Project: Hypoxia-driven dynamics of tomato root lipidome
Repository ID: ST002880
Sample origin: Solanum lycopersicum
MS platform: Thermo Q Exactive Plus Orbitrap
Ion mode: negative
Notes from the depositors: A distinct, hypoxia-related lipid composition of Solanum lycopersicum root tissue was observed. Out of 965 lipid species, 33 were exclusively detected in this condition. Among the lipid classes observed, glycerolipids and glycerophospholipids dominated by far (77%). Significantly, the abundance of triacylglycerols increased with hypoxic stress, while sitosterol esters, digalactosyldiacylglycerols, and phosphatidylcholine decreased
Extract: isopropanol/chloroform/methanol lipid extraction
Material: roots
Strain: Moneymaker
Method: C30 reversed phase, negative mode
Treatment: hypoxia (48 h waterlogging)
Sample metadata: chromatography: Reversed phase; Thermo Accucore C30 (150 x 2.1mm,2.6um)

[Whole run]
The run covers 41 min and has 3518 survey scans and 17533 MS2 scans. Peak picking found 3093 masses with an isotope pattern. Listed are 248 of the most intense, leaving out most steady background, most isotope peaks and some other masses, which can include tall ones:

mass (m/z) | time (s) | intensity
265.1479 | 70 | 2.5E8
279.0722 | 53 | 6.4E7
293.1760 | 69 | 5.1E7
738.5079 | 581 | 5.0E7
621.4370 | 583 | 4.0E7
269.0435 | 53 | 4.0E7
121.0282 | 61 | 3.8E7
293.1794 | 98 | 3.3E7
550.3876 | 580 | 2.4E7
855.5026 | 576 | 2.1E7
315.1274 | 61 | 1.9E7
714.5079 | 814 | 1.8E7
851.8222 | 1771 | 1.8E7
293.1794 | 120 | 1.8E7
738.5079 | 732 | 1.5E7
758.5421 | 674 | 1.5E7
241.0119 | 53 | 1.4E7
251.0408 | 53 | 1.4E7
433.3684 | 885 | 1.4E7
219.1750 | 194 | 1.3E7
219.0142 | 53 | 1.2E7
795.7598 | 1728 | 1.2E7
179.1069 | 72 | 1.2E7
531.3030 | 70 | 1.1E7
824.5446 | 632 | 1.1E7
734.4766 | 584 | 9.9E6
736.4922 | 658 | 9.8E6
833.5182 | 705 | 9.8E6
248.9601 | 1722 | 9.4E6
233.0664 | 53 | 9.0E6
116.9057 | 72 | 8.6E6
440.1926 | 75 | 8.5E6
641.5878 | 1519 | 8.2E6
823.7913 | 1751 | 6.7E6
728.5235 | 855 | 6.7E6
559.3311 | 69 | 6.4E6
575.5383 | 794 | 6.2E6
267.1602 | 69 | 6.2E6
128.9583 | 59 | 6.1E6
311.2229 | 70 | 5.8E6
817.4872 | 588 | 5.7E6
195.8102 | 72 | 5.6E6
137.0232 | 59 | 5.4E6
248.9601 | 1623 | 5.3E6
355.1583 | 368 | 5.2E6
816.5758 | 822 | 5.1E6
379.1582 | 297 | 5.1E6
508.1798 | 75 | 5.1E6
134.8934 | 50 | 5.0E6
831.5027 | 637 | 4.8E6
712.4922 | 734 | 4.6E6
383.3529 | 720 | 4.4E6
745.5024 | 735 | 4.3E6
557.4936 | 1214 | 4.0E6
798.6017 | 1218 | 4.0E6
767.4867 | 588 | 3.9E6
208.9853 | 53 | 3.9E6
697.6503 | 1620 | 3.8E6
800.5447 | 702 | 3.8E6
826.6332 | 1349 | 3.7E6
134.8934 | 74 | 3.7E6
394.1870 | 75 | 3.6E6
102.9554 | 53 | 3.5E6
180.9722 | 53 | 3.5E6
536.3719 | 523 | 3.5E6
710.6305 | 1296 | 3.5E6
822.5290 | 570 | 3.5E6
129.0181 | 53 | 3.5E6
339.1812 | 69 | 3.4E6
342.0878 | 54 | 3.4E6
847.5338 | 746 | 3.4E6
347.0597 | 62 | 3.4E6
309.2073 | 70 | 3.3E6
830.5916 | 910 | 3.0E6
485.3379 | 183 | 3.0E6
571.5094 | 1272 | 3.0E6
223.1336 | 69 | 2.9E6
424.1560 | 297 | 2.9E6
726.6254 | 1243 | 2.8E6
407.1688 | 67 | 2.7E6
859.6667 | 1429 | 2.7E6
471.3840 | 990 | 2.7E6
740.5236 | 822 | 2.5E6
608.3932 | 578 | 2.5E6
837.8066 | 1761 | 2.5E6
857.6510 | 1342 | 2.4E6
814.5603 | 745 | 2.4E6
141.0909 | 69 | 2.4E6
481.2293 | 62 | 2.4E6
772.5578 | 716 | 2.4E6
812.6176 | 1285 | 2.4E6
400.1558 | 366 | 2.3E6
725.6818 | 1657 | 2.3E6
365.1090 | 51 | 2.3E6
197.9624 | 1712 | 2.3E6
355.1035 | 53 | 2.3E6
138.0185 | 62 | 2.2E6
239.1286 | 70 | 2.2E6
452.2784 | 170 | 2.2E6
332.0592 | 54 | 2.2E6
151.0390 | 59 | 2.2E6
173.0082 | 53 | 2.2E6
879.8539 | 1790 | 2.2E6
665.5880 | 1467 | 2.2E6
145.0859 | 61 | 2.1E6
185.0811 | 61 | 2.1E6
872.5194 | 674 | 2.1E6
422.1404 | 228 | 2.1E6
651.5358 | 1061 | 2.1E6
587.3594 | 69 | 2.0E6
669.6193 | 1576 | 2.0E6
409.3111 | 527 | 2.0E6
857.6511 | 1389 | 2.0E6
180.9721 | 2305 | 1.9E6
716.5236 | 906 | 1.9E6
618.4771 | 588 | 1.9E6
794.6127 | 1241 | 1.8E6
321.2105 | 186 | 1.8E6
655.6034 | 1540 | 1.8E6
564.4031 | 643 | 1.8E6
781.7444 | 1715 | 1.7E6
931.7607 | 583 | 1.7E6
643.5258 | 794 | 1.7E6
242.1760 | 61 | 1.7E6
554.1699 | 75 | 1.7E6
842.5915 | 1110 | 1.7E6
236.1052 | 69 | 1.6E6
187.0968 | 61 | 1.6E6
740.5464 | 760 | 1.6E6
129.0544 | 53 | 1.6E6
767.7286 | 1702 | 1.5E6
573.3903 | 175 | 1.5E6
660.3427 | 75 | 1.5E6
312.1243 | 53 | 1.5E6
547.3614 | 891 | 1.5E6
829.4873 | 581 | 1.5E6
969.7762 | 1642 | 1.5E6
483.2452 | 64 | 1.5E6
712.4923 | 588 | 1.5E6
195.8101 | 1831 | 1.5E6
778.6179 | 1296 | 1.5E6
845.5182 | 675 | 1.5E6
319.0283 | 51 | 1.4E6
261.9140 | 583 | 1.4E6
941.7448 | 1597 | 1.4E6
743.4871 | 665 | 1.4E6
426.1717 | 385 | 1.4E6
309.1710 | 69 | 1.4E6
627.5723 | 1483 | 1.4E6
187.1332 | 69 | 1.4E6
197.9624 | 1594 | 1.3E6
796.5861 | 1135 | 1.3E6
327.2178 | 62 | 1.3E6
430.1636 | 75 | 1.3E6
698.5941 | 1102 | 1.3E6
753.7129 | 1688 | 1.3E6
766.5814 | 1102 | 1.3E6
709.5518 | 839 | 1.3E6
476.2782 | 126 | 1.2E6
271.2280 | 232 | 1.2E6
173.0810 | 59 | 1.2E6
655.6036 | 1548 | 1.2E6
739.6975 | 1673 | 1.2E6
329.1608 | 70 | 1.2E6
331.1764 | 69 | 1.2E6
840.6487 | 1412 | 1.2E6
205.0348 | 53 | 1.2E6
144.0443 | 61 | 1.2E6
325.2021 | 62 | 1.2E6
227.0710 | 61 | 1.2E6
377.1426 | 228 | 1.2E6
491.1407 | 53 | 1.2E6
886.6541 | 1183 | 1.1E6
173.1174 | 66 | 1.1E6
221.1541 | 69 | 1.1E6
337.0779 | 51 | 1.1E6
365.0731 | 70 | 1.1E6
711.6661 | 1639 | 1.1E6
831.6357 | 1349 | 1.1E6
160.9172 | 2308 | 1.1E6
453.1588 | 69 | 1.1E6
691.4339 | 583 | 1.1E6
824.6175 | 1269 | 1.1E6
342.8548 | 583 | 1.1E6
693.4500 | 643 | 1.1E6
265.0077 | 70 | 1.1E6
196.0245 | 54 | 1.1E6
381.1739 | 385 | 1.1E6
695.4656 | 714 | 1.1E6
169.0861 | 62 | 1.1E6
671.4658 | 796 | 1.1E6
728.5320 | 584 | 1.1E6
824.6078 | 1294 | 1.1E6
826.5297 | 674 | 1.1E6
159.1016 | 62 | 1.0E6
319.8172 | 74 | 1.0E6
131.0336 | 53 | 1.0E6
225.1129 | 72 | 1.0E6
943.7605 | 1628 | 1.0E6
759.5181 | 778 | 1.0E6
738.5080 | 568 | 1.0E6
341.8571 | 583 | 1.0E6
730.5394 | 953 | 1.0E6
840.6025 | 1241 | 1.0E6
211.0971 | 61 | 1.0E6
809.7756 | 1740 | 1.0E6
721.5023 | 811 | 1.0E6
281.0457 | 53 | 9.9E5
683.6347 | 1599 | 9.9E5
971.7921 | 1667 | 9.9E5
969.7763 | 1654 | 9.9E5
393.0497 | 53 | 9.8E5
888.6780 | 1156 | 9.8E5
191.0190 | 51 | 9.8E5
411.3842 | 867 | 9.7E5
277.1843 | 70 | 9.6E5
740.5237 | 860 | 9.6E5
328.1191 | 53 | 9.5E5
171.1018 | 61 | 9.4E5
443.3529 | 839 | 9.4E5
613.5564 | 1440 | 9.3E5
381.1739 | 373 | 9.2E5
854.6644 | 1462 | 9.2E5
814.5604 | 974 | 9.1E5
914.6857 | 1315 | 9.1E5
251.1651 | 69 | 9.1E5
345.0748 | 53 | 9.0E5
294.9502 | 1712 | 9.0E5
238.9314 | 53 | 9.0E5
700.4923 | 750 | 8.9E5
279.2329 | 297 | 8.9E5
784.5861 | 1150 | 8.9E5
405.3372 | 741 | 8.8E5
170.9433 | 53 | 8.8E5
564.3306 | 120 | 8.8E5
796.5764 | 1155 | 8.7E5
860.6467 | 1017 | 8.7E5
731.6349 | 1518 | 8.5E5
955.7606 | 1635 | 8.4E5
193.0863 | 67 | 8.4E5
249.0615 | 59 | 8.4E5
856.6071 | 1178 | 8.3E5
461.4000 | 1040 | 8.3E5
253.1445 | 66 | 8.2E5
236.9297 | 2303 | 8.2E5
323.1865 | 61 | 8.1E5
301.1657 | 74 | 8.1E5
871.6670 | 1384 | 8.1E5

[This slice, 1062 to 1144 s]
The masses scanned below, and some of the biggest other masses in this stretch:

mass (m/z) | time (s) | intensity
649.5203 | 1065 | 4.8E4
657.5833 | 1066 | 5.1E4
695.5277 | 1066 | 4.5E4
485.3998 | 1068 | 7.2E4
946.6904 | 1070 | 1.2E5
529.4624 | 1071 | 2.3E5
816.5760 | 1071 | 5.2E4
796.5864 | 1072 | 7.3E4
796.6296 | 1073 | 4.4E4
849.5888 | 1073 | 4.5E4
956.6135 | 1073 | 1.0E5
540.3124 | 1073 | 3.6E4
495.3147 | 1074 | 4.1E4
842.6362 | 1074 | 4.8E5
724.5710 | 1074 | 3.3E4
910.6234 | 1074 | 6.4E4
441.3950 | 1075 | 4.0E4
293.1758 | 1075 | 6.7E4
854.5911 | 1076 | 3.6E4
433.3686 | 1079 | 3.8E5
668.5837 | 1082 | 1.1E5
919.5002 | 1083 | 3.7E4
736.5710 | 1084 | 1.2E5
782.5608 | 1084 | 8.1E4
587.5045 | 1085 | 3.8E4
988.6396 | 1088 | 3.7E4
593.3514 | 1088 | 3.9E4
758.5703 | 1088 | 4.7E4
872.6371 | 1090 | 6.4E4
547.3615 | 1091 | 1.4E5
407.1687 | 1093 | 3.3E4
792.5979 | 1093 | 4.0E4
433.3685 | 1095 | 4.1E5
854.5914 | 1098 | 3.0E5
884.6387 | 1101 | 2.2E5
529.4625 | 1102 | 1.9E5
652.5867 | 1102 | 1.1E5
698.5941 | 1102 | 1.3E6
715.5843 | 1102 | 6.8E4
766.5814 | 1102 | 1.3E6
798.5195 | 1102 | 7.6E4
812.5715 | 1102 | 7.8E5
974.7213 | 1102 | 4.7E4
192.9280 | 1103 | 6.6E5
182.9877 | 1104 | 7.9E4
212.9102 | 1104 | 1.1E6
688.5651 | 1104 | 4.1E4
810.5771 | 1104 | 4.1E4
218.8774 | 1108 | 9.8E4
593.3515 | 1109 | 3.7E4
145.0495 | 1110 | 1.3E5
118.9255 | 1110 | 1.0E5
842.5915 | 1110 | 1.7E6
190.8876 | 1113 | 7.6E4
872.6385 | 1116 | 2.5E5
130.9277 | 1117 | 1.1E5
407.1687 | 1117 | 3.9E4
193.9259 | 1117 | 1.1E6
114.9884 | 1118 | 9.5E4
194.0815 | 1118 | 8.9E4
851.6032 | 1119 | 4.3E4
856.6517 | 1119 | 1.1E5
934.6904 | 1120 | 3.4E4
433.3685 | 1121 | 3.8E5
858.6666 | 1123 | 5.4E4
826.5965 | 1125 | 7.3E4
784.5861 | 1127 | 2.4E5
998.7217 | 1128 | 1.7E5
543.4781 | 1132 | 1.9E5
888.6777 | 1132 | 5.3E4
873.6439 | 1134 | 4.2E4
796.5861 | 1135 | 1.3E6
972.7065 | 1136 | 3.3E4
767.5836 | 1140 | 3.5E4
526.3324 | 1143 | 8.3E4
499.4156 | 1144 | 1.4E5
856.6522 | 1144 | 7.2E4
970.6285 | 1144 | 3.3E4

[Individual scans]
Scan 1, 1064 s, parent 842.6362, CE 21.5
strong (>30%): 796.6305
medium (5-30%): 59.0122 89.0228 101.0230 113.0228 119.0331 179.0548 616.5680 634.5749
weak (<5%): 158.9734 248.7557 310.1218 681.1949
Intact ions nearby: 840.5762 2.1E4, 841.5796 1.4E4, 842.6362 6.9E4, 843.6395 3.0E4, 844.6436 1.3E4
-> Ion formula C47H88NO11-; adduct and structure open. Likely class: Sphingolipids.
Fragment ions:
  616.5680 C40H74NO3-
  796.6305 C46H86NO9- loss of CH2O2

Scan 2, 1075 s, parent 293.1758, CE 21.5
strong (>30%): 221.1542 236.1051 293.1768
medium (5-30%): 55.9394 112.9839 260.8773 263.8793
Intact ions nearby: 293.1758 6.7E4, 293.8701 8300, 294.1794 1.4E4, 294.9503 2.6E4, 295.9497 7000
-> C17H25O4-; most likely C17H26O4 as [M-H]-. No structure assigned.
Fragment ions:
  221.1542 C14H21O2- loss of C3H4O2
  236.1051 C13H16O4-•
  293.1768 C17H25O4- precursor
Structure candidates for C17H26O4 [M-H]-, most likely first:
  CC(C)(C)C1=CC(O)(CCC(=O)O)C=C(C(C)(C)C)C1=O: 0.36
  CCOC(=O)C1=CC(O)(C(C)(C)C)C(=O)C(C(C)(C)C)=C1: 0.04
  (3,5-ditert-butyl-4-hydroxyphenyl) 3-hydroxypropanoate, CC(C)(C)c1cc(OC(=O)CCO)cc(C(C)(C)C)c1O: 0.04
  not listed: 0.56

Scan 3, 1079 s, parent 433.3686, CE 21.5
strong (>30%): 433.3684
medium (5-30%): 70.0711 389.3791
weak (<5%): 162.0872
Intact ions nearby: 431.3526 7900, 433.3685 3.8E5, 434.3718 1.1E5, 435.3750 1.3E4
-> Ion formula C28H49O3-; adduct and structure open.
Fragment ions:
  389.3791 C27H49O- loss of CO2
  433.3684 C28H49O3- precursor

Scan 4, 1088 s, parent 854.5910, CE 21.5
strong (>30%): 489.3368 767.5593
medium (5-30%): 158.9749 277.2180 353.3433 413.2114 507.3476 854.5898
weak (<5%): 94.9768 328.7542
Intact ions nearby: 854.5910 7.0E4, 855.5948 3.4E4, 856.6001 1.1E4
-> C47H85NO10P-; most likely C47H86NO10P as [M-H]-. No structure assigned. Likely class: Glycerophospholipids.
Fragment ions:
  277.2180 C18H29O2-
  413.2114 C28H29O3-
  489.3368 C29H48NO3P-•
  507.3476 C29H50NO4P-•
  767.5593 C44H80O8P- loss of C3H5NO2
  854.5898 C47H85NO10P- precursor

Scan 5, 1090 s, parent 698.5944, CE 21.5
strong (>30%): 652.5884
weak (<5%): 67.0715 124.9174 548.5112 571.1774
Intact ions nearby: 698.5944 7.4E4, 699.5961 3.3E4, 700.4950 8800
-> Ion formula C41H80NO7-; adduct and structure open. Likely class: Sphingolipids.
Fragment ions:
  652.5884 C40H78NO5- loss of CH2O2

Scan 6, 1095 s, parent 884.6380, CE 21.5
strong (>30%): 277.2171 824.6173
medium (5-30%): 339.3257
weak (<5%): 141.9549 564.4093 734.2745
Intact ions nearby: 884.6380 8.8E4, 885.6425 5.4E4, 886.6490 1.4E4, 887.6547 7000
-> phosphatidylcholine; PC 18:3_22:0; C48H90NO8P; [M+HCOO]-. Double-bond positions are not determined.
Fragment ions:
  277.2171 C18H29O2-
  339.3257 C22H43O2-
  824.6173 C47H87NO8P- loss of C2H4O2

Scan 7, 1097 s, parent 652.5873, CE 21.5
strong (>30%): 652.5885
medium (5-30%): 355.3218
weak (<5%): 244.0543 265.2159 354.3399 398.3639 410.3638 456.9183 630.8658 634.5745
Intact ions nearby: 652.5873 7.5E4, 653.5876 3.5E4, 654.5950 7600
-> Elutes with scan 5, and the two masses fit one molecule, C40H79NO5, as [M+HCOO]- there and [M-H]- here. Tentatively the lipid Cer 40:1;O4 (C40H79NO5, [M-H]-).
Fragment ions:
  355.3218 C22H43O3-
  398.3639 C24H48NO3-
  410.3638 C25H48NO3-
  652.5885 C40H78NO5- precursor

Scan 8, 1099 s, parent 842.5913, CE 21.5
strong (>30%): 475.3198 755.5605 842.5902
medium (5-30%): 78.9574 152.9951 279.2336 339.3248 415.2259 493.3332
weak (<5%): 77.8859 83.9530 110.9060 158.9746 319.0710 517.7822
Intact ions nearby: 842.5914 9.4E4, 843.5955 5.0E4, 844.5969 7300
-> C46H85NO10P-; most likely C46H86NO10P as [M-H]-. No structure assigned. Likely class: Glycerophospholipids.
Fragment ions:
  152.9951 C3H6O5P-
  279.2336 C18H31O2-
  415.2259 C21H36O6P-
  475.3198 C25H48O6P-
  493.3332 C28H48NO4P-•
  755.5605 C43H80O8P- loss of C3H5NO2
  842.5902 C46H85NO10P- precursor

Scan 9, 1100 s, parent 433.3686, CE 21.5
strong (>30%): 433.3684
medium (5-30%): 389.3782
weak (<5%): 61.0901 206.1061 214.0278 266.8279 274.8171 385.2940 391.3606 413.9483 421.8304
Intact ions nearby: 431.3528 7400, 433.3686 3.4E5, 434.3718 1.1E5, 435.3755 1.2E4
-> Ion formula C28H49O3-; adduct and structure open.
Fragment ions:
  389.3782 C27H49O- loss of CO2
  433.3684 C28H49O3- precursor

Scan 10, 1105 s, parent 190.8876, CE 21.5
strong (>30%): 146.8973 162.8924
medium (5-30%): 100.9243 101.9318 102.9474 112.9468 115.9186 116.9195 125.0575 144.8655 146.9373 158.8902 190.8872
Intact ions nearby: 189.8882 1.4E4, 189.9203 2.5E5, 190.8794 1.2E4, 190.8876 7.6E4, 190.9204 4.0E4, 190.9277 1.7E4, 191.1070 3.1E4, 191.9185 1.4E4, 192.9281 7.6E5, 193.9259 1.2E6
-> Reads as inorganic or metal-containing ion. The spectrum may be mixed.

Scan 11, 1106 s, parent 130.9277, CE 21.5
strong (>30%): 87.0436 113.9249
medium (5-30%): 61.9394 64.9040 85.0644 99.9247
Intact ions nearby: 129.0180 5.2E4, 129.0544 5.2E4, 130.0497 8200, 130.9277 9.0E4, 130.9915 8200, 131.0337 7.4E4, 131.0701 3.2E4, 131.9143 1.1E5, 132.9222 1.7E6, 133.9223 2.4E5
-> Reads as inorganic or metal-containing ion. The spectrum may be mixed.

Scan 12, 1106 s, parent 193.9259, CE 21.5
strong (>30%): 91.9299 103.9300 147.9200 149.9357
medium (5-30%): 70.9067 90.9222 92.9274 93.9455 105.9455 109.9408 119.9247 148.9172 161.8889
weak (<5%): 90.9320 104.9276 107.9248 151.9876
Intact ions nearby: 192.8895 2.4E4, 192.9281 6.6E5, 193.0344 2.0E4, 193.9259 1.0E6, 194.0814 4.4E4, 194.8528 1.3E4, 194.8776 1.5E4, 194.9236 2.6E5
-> Reads as inorganic or metal-containing ion.

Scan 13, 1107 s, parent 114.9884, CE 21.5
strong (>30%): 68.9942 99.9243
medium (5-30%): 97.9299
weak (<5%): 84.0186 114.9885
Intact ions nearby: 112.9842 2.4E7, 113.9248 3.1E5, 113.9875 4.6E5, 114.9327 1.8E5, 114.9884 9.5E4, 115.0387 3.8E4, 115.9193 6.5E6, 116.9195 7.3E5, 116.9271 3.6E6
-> Reads as inorganic or metal-containing ion. A better scan would help confirm this. The spectrum may be mixed.

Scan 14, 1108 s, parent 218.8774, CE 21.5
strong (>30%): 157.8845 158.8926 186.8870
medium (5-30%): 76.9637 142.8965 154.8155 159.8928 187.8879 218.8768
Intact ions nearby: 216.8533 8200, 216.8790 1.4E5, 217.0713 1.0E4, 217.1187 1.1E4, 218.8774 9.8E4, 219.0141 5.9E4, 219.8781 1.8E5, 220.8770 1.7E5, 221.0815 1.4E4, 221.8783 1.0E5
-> Reads as inorganic or metal-containing ion.

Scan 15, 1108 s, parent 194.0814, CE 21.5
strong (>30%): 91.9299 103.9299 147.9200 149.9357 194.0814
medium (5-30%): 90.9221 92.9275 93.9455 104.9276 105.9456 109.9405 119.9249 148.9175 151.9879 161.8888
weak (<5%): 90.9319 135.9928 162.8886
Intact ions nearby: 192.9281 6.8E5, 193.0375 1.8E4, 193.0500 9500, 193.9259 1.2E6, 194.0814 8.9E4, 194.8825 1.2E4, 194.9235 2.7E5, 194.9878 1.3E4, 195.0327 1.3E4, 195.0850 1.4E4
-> Reads as inorganic or metal-containing ion. The spectrum may be mixed.

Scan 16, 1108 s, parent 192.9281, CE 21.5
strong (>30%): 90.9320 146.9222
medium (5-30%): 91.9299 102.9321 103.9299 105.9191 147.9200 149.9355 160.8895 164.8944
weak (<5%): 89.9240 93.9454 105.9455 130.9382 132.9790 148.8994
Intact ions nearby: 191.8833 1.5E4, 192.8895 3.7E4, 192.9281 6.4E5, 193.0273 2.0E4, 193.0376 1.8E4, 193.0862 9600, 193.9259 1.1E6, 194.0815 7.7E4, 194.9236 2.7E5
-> Reads as inorganic or metal-containing ion.

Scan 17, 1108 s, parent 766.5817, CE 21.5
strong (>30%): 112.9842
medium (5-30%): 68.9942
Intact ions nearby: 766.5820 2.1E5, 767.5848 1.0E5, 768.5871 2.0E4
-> Appears at about the same time as scan 7, and together they fit one molecule, C40H79NO5, as [M-H]- there and [M+CF3COO]- here. Going by this scan only: Tentative composition C42H81NNaO9-. This ion alone may not settle the call.

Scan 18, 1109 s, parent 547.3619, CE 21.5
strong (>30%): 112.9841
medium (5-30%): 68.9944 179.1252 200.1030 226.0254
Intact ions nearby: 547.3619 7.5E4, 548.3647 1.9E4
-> Ion formula C30H50F3O5-; adduct and structure open. This ion alone may not settle the call.

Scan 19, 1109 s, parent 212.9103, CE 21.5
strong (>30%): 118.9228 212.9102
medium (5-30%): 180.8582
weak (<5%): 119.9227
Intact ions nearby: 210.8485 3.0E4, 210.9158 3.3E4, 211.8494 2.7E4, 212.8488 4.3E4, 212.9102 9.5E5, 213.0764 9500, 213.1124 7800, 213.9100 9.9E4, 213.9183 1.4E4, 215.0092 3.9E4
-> Reads as inorganic or metal-containing ion.

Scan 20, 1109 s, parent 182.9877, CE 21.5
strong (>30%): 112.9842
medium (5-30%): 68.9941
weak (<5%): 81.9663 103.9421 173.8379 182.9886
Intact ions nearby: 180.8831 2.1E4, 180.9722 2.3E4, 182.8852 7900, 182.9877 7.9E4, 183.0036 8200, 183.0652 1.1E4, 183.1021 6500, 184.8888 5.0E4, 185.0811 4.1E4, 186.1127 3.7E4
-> Reads as inorganic or metal-containing ion.

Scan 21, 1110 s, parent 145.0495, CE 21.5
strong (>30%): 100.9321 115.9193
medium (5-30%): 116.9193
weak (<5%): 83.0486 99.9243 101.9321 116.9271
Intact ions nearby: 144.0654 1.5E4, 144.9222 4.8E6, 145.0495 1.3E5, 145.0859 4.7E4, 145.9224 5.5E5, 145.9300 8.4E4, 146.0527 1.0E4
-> Reads as inorganic or metal-containing ion. The spectrum may be mixed.

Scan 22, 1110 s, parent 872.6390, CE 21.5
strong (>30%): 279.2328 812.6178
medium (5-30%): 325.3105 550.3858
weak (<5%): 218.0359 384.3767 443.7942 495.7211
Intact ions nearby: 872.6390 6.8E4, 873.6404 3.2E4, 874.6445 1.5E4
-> [M+HCOO]- of PC 18:2_21:0, C47H90NO8P (rule-based lipid annotation). Chain lengths come from the fragments; sn-positions and double-bond positions are open.
Fragment ions:
  279.2328 C18H31O2-
  325.3105 C21H41O2-
  550.3858 C28H57NO7P-
  812.6178 C46H87NO8P- loss of C2H4O2

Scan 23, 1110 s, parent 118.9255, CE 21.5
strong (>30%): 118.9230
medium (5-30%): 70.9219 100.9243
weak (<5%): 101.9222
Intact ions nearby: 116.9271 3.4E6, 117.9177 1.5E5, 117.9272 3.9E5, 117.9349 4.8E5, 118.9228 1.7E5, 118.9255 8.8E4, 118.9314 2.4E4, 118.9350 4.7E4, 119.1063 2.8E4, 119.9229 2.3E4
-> Reads as inorganic or metal-containing ion. The spectrum may be mixed.

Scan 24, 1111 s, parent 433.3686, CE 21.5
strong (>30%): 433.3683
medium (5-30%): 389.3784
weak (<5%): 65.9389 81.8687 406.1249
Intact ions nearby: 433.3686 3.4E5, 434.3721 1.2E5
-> C28H49O3-; most likely C28H50O3 as [M-H]-. No structure assigned.
Fragment ions:
  389.3784 C27H49O- loss of CO2
  433.3683 C28H49O3- precursor

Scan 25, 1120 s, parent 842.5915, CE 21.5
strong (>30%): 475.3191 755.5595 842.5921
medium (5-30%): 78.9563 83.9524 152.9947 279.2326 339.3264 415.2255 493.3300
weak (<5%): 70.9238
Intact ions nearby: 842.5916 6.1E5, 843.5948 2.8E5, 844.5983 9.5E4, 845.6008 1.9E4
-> C46H85NO10P-; most likely C46H86NO10P as [M-H]-. No structure assigned. Likely class: Glycerophospholipids.
Fragment ions:
  152.9947 C3H6O5P-
  279.2326 C18H31O2-
  339.3264 C22H43O2-
  415.2255 C21H36O6P-
  475.3191 C25H48O6P-
  493.3300 C25H50O7P-
  755.5595 C43H80O8P- loss of C3H5NO2
  842.5921 C46H85NO10P- precursor

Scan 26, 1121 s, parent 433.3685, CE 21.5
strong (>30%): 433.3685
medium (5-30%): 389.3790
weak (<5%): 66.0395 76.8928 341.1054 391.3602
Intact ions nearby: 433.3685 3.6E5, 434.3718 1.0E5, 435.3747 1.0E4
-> Ion formula C28H49O3-; adduct and structure open.
Fragment ions:
  389.3790 C27H49O- loss of CO2
  433.3685 C28H49O3- precursor

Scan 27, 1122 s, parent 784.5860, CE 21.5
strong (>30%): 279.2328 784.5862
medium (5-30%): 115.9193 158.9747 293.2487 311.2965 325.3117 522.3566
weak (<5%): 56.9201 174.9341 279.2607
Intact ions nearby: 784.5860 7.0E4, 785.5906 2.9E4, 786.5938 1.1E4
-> Ion formula C44H83NO8P-; adduct and structure open. Likely class: Glycerophospholipids.
Fragment ions:
  279.2328 C18H31O2-
  293.2487 C19H33O2-
  325.3117 C21H41O2-
  522.3566 C26H53NO7P-
  784.5862 C44H83NO8P- precursor

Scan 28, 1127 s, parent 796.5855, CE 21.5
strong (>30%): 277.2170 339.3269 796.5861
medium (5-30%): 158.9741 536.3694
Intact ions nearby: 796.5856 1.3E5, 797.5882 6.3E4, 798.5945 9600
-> Lipid: PE 18:3_22:0 (C45H84NO8P, [M-H]-).
Fragment ions:
  277.2170 C18H29O2-
  339.3269 C22H43O2-
  796.5861 C45H83NO8P- precursor

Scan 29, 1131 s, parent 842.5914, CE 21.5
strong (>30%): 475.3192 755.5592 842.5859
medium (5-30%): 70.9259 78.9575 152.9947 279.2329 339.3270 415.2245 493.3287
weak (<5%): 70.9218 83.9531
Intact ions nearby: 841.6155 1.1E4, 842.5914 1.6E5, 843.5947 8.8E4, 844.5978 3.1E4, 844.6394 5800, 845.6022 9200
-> Ion formula C46H85NO10P-; adduct and structure open. Likely class: Glycerophospholipids.
Fragment ions:
  152.9947 C3H6O5P-
  279.2329 C18H31O2-
  339.3270 C22H43O2-
  415.2245 C21H36O6P-
  475.3192 C25H48O6P-
  493.3287 C25H50O7P-
  755.5592 C43H80O8P- loss of C3H5NO2
  842.5859 C46H85NO10P- precursor

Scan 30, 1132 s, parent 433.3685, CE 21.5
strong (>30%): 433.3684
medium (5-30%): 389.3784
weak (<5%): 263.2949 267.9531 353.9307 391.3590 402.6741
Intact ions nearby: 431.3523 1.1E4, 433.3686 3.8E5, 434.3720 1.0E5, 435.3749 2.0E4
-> Ion formula C28H49O3-; adduct and structure open.
Fragment ions:
  389.3784 C27H49O- loss of CO2
  433.3684 C28H49O3- precursor

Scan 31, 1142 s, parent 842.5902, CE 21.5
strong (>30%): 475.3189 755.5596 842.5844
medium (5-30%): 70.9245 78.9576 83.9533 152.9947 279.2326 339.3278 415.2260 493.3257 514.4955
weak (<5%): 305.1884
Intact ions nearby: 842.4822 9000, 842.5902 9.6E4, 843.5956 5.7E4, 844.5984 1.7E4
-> Ion formula C46H85NO10P-; adduct and structure open. Likely class: Glycerophospholipids.
Fragment ions:
  152.9947 C3H6O5P-
  279.2326 C18H31O2-
  305.1884 C15H30O4P-
  415.2260 C21H36O6P-
  475.3189 C25H48O6P-
  755.5596 C43H80O8P- loss of C3H5NO2
  842.5844 C46H85NO10P- precursor

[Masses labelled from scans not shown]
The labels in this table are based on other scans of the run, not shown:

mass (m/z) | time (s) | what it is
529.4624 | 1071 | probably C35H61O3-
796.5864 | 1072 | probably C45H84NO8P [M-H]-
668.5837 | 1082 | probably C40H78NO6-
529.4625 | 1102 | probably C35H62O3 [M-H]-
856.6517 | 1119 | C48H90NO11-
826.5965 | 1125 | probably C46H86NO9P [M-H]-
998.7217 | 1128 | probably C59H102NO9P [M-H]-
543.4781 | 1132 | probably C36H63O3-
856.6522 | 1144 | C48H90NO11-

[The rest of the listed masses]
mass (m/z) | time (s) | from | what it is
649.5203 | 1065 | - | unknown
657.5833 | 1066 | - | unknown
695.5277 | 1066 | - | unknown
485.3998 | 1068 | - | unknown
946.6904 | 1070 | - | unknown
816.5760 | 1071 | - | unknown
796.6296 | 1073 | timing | probably [M-H]- of the molecule that gives 842.6362 (C46H87NO9)
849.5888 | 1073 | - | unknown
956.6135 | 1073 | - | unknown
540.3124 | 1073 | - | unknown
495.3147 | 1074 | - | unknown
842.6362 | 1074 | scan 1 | C47H88NO11-, which with 796.6296 and 910.6234 fits [M+HCOO]- of C46H87NO9
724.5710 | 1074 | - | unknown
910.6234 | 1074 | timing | probably [M+HCOO+HCOONa]- of the molecule that gives 842.6362 (C46H87NO9)
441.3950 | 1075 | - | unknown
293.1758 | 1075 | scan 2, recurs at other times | probably C17H26O4 [M-H]- (perhaps background, or a peak's tail)
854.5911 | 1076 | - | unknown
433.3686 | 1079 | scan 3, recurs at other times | C28H49O3- (perhaps background, or a peak's tail)
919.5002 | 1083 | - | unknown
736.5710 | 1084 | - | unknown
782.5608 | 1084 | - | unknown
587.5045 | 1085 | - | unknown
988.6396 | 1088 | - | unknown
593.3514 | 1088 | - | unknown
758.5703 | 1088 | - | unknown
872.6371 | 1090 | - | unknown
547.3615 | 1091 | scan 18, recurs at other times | probably C30H50F3O5- (perhaps background, or a peak's tail)
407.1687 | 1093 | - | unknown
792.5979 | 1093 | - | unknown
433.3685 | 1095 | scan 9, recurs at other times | C28H49O3- (perhaps background, or a peak's tail)
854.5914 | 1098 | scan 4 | probably C47H86NO10P [M-H]-
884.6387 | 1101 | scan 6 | PC 18:3_22:0, C48H90NO8P [M+HCOO]-
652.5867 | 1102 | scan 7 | tentatively Cer 40:1;O4, C40H79NO5 [M-H]-
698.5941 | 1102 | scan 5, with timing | probably [M+HCOO]- of the molecule that gives 652.5867 (tentatively Cer 40:1;O4)
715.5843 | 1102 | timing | probably [M+NO3]- of the molecule that gives 652.5867 (tentatively Cer 40:1;O4)
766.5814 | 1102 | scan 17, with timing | tentatively C42H81NNaO9-, though it may just be [M+CF3COO]- of the molecule that gives 652.5867 (tentatively Cer 40:1;O4)
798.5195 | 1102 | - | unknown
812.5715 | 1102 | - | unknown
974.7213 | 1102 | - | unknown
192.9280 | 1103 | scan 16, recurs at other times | probably an inorganic or metal-containing ion (perhaps background, or a peak's tail)
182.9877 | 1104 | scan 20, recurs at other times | probably an inorganic or metal-containing ion (perhaps background, or a peak's tail)
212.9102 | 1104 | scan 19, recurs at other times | probably an inorganic or metal-containing ion (perhaps background, or a peak's tail)
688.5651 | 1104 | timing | probably [M+Cl]- of the molecule that gives 652.5867 (tentatively Cer 40:1;O4)
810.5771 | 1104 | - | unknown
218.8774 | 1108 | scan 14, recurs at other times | probably an inorganic or metal-containing ion (perhaps background, or a peak's tail)
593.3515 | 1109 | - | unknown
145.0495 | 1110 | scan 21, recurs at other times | probably an inorganic or metal-containing ion (perhaps background, or a peak's tail)
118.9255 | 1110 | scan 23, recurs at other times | probably an inorganic or metal-containing ion (perhaps background, or a peak's tail)
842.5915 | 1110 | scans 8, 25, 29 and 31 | probably C46H86NO10P [M-H]-
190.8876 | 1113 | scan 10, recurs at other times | probably an inorganic or metal-containing ion (perhaps background, or a peak's tail)
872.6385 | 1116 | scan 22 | PC 18:2_21:0, C47H90NO8P [M+HCOO]-
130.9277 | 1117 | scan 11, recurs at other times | probably an inorganic or metal-containing ion (perhaps background, or a peak's tail)
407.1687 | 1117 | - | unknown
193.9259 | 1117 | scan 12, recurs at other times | probably an inorganic or metal-containing ion (perhaps background, or a peak's tail)
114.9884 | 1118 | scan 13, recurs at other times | probably an inorganic or metal-containing ion (perhaps background, or a peak's tail)
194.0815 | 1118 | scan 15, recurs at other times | probably an inorganic or metal-containing ion (perhaps background, or a peak's tail)
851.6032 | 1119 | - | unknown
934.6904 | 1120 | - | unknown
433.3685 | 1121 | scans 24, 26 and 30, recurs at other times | probably C28H50O3 [M-H]- (perhaps background, or a peak's tail)
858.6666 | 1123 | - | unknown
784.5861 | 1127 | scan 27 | C44H83NO8P-
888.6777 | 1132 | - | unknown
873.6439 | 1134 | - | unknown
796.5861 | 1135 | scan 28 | PE 18:3_22:0, C45H84NO8P [M-H]-
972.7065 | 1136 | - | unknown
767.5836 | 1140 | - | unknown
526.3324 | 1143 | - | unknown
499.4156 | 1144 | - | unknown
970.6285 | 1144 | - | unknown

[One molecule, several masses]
- At 1074 s, 3 masses probably come from one molecule, C46H87NO9: 842.6362 [M+HCOO]-, 796.6296 [M-H]- and 910.6234 [M+HCOO+HCOONa]-.
- At 1102 s, 4 masses probably come from one molecule, tentatively Cer 40:1;O4 (C40H79NO5): 652.5867 [M-H]-, 698.5941 [M+HCOO]-, 688.5651 [M+Cl]- and 715.5843 [M+NO3]-.